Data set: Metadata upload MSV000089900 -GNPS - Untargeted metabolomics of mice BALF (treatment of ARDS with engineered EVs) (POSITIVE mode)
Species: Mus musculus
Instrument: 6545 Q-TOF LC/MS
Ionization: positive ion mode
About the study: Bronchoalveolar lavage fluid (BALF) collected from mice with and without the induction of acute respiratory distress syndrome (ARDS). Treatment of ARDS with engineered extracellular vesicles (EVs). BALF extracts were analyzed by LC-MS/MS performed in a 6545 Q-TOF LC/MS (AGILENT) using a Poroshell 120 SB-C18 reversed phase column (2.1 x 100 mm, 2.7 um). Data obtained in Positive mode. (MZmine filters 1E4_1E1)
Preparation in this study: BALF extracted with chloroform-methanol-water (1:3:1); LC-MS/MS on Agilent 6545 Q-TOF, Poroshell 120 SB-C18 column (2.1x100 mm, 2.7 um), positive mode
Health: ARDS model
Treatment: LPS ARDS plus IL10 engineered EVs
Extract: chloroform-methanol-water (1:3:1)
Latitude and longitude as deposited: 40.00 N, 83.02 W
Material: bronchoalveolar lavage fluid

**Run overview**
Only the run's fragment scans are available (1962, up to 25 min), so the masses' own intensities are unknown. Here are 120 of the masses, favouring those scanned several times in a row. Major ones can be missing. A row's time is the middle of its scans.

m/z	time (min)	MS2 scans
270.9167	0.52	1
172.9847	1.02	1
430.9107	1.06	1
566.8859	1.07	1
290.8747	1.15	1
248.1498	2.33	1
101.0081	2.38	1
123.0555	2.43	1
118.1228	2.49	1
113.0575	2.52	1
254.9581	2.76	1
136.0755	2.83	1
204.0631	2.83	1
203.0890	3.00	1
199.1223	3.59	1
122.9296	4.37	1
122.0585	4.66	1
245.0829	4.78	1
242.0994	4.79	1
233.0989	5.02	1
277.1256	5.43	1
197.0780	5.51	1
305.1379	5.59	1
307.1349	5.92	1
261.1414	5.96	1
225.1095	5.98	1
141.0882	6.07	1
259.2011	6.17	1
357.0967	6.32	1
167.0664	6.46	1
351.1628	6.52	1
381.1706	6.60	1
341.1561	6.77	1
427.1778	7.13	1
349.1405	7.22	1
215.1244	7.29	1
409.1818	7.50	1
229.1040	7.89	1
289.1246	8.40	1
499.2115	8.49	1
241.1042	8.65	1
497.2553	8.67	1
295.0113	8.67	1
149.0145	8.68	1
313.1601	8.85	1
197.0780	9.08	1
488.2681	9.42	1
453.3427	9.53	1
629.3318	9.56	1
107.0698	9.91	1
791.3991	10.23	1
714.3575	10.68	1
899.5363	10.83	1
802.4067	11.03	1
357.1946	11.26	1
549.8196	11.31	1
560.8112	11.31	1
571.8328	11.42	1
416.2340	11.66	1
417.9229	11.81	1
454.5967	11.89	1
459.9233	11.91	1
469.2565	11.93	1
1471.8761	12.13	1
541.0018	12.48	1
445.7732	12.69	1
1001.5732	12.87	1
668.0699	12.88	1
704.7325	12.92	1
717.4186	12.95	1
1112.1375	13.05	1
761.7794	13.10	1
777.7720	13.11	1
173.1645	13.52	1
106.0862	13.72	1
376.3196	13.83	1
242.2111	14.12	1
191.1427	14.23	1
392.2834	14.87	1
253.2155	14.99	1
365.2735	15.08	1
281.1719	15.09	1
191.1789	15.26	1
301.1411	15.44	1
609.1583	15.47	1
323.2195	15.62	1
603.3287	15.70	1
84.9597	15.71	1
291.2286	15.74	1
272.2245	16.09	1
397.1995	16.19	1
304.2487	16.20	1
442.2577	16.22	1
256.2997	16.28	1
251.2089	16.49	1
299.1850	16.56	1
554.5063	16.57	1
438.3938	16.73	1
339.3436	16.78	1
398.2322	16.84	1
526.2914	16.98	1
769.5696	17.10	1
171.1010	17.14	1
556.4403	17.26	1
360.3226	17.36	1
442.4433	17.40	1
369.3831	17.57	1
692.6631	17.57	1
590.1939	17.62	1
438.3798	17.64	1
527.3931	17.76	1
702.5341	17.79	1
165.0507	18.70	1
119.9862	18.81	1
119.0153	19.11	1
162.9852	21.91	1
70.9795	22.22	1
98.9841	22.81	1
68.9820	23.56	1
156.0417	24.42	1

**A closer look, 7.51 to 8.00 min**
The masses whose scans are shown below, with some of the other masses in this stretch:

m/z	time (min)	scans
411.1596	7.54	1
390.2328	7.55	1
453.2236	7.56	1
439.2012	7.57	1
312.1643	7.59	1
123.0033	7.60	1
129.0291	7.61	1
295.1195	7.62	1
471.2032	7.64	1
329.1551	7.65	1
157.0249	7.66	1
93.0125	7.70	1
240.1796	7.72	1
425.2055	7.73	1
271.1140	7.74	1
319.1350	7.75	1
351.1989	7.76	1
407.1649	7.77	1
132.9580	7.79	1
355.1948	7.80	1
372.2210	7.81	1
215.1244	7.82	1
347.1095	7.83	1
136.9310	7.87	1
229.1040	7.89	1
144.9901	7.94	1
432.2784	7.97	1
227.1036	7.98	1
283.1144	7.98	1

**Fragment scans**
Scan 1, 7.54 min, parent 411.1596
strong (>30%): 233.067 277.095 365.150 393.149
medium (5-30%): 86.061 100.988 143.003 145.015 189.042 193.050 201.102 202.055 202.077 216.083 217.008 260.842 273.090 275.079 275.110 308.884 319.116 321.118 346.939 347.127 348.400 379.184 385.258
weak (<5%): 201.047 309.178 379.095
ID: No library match. No confident formula. Neutral losses: H2O to 393.149.

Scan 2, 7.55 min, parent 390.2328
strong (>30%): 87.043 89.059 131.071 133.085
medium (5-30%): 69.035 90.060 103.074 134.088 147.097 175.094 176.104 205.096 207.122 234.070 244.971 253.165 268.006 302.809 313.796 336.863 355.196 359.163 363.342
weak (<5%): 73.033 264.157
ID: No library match. No confident formula. Neutral losses: H2O + NH3 to 355.196.

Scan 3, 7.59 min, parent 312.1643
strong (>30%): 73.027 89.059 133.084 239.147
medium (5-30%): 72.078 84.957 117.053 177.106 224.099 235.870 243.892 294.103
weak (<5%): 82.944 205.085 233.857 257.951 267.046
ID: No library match. Tentative formulas, best first: C12H26NO8+, score 0.42.

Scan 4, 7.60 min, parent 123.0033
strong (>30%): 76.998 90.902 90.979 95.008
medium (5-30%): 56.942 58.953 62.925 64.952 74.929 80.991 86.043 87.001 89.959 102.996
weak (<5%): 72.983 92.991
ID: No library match. No confident formula. Neutral losses: HF to 102.996, CO to 95.008, CH2O2 to 76.998.

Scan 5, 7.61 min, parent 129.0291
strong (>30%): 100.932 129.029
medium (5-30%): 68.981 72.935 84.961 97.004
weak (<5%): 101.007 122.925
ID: Likely inorganic or metal-containing ion.

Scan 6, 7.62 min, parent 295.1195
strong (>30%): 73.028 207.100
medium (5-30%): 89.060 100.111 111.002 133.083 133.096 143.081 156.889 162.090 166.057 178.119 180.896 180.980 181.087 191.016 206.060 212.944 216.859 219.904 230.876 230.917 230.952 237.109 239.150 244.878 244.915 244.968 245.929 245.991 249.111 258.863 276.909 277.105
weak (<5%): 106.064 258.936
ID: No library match. Tentative formulas, best first: C16H15N4O2+, score 0.11.

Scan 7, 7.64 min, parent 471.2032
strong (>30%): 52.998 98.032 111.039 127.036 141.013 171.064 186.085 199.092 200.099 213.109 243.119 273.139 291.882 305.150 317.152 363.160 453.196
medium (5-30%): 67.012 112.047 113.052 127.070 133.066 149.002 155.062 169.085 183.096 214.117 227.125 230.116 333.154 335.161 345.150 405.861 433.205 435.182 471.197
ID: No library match. No confident formula. Neutral losses: 2 H2O to 435.182.

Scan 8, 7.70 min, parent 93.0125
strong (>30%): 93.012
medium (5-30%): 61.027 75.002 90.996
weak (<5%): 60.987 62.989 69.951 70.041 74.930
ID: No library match. No confident formula. Neutral losses: H2O to 75.002.

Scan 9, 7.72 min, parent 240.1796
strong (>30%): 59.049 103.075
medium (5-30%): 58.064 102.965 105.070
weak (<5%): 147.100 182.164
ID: C10H22O5, seen as [M+NH4]+; assigned to Tetraglyme, COCCOCCOCCOCCOC.
Structure candidates for C10H22O5 [M+NH4]+, most likely first: Tetraglyme, COCCOCCOCCOCCOC (0.93); something else (0.07)
Assigned peaks: 59.049 C3H7O+; 103.075 C5H11O2+ (piece *CCOCCOC); 105.070 C8H9+; 147.100 C7H15O3+ (piece *CCOCCOCCOC)

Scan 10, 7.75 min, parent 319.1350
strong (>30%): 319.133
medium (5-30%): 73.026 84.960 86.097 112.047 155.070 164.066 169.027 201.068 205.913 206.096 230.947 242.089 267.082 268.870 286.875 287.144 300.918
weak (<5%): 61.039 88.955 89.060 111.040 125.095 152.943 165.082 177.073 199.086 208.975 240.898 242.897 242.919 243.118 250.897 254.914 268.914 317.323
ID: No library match. No confident formula.

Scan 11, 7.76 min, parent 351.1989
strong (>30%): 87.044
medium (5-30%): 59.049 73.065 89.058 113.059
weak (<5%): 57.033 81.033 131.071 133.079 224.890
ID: Likely formula C16H30O8 ([M+H]+, ion C16H31O8+).
Assigned peaks: 57.033 C3H5O+; 59.049 C3H7O+; 73.065 C4H9O+; 81.033 C5H5O+; 87.044 C4H7O2+; 89.058 C4H9O2+; 113.059 C6H9O2+; 131.071 C6H11O3+

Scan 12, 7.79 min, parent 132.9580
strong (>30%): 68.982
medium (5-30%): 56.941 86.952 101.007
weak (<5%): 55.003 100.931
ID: Likely inorganic or metal-containing ion.

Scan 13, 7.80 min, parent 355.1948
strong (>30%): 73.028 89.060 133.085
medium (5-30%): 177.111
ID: Likely formula C15H30O9 ([M+H]+, ion C15H31O9+). Class: Carboxylic acids and derivatives.
Structure candidates for C15H30O9 [M+H]+, most likely first: O=COCCOCCOCCOCCOCCOCCOCCO (in silico) (0.22); something else (0.78)
Assigned peaks: 73.028 C3H5O2+; 89.060 C4H9O2+; 133.085 C6H13O3+; 177.111 C8H17O4+

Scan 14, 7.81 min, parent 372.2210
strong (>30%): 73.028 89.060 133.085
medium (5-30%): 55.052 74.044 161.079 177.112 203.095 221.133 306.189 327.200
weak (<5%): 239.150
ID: Appears at about the same time as scan 13, and together they fit one molecule, C15H30O9, as [M+H]+ there and [M+NH4]+ here. The ion is then C15H34NO9+.
Structure candidates for C15H30O9 [M+NH4]+, most likely first: O=COCCOCCOCCOCCOCCOCCOCCO (in silico) (0.22); O=C(O)CCOCCOCCOCCOCCOCCOCCO (0.05); something else (0.73)
Assigned peaks: 73.028 C3H5O2+; 89.060 C4H9O2+; 133.085 C6H13O3+; 161.079 C7H13O4+; 177.112 C8H17O4+; 306.189 C14H28NO6+; 327.200 C14H31O8+ (loss of CH3NO)

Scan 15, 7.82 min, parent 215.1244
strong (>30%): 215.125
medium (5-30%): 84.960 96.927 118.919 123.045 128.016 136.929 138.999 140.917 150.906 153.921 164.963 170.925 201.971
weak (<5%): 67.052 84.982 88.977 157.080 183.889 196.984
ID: Tentative composition C9H20NaO4+. Another ion of the same compound would help confirm this.

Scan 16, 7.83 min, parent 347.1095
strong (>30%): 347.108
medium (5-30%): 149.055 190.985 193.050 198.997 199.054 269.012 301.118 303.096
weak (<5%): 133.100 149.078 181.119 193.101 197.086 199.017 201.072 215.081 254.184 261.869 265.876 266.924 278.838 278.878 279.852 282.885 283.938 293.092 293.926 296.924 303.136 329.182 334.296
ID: Tentative composition C13H24KO8+. Another ion of the same compound would help confirm this.

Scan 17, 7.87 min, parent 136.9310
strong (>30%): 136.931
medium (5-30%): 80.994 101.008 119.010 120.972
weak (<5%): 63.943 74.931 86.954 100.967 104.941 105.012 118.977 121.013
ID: Likely inorganic or metal-containing ion. This scan alone may not settle the call.

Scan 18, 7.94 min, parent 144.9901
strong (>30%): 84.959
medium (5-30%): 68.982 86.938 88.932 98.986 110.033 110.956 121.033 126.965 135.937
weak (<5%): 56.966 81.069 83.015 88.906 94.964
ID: Likely inorganic or metal-containing ion. This scan alone may not settle the call.

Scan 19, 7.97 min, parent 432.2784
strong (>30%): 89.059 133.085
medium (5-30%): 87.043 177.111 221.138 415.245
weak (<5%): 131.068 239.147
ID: [M+NH4]+ of C18H38O10, probably Nonaethylene glycol, OCCOCCOCCOCCOCCOCCOCCOCCOCCO. Class: Organooxygen compounds.
Structure candidates for C18H38O10 [M+NH4]+, most likely first: Nonaethylene glycol, OCCOCCOCCOCCOCCOCCOCCOCCOCCO (0.88); something else (0.12)
Assigned peaks: 87.043 C4H7O2+; 89.059 C4H9O2+ (piece *CCOCCO); 133.085 C6H13O3+ (piece *CCOCCOCCO); 177.111 C8H17O4+ (piece *CCOCCOCCOCCO); 221.138 C10H21O5+ (piece *CCOCCOCCOCCOCCO); 239.147 C10H23O6+ (piece *OCCOCCOCCOCCOCCO)

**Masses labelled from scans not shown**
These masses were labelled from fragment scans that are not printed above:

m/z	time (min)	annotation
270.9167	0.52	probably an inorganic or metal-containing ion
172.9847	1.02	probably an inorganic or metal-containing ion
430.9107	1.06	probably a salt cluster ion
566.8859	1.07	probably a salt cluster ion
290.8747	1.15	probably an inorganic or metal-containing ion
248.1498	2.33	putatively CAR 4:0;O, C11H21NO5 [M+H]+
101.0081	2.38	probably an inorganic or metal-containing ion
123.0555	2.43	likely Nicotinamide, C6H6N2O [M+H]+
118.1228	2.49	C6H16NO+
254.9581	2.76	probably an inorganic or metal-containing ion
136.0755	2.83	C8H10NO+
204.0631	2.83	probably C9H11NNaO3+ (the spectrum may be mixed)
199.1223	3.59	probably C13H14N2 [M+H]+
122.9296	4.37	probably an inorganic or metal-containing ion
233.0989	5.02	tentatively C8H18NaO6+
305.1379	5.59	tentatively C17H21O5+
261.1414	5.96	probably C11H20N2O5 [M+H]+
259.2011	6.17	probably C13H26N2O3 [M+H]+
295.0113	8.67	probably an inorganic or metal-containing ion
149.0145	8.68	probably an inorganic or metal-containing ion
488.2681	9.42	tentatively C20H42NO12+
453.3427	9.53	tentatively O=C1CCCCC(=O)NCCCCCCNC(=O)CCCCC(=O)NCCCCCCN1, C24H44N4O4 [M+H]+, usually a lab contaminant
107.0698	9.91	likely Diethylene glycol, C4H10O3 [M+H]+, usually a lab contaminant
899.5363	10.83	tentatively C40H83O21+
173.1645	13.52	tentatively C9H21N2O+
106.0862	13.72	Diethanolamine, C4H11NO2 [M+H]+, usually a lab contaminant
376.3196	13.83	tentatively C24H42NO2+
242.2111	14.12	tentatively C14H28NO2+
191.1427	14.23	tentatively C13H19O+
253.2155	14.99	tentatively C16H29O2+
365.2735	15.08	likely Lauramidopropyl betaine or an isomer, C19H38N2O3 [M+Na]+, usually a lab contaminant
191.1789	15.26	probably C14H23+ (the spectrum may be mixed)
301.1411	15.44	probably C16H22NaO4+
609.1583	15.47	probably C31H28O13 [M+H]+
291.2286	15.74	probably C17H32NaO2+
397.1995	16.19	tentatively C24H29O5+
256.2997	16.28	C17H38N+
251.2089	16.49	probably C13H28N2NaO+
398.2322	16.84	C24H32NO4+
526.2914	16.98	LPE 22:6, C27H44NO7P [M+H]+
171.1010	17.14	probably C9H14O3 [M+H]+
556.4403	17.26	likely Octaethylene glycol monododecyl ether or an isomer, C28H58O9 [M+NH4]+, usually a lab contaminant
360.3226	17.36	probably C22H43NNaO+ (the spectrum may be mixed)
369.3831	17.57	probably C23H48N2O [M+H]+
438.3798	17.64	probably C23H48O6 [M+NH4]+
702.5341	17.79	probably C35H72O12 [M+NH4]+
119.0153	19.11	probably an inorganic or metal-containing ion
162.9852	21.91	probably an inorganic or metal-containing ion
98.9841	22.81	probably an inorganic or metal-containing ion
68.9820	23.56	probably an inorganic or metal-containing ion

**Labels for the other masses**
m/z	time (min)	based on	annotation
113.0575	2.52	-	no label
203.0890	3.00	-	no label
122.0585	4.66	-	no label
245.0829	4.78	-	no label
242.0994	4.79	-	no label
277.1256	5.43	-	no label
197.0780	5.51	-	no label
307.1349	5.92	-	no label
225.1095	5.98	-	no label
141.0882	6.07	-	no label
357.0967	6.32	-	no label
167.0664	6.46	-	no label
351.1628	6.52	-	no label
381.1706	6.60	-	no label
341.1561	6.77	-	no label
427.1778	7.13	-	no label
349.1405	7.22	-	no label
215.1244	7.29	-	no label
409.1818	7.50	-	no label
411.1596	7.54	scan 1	no label
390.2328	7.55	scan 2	no label
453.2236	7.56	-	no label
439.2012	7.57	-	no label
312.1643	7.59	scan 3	no label
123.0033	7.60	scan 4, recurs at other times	no label (perhaps background, or a peak's tail)
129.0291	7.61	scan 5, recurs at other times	probably an inorganic or metal-containing ion (perhaps background, or a peak's tail)
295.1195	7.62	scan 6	no label
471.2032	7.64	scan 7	no label
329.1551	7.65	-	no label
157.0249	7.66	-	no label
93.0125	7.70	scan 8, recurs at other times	no label (perhaps background, or a peak's tail)
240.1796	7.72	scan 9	Tetraglyme, C10H22O5 [M+NH4]+, usually a lab contaminant
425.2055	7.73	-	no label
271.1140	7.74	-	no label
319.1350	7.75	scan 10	no label
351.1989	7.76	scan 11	probably C16H30O8 [M+H]+
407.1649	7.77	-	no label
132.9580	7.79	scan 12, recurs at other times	probably an inorganic or metal-containing ion (perhaps background, or a peak's tail)
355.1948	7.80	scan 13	probably C15H30O9 [M+H]+
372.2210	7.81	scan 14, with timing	probably [M+NH4]+ of the molecule that gives 355.1948 (C15H30O9)
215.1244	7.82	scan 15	tentatively C9H20NaO4+
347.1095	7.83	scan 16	tentatively C13H24KO8+
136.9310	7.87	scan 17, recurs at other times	probably an inorganic or metal-containing ion (perhaps background, or a peak's tail)
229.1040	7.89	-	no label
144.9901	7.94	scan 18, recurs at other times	probably an inorganic or metal-containing ion (perhaps background, or a peak's tail)
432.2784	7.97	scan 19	likely Nonaethylene glycol, C18H38O10 [M+NH4]+, usually a lab contaminant
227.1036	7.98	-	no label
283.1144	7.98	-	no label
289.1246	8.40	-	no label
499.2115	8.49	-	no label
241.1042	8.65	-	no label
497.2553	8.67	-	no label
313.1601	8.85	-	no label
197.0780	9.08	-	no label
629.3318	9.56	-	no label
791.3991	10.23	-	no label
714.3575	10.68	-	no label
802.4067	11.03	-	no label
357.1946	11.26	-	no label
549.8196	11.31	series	likely an ethoxylated polymer, one of a series 44.026 Da apart in neutral mass
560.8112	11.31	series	likely an ethoxylated polymer, one of a series 44.026 Da apart in neutral mass
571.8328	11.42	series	likely an ethoxylated polymer, one of a series 44.026 Da apart in neutral mass
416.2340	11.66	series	likely an ethoxylated polymer, one of a series 44.026 Da apart in neutral mass
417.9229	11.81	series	likely an ethoxylated polymer, one of a series 44.026 Da apart in neutral mass
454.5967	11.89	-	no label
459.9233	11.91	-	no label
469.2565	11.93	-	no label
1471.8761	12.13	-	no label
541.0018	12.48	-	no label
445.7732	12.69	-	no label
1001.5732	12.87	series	likely an ethoxylated polymer, one of a series 44.026 Da apart in neutral mass
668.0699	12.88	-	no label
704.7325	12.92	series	likely an ethoxylated polymer, one of a series 44.026 Da apart in neutral mass
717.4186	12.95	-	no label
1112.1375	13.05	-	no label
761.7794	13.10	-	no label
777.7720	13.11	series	likely an ethoxylated polymer, one of a series 44.026 Da apart in neutral mass
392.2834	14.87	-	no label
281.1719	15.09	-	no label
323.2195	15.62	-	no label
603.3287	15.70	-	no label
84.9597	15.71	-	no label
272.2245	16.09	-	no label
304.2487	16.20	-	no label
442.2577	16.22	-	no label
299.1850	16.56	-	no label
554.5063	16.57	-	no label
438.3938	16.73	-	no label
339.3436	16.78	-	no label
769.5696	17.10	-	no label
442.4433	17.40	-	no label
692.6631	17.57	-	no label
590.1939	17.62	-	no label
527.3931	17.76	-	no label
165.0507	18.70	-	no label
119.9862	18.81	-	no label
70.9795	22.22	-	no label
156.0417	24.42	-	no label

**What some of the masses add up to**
- At 7.80 min, 2 masses probably come from one molecule, C15H30O9: 355.1948 [M+H]+ and 372.2210 [M+NH4]+.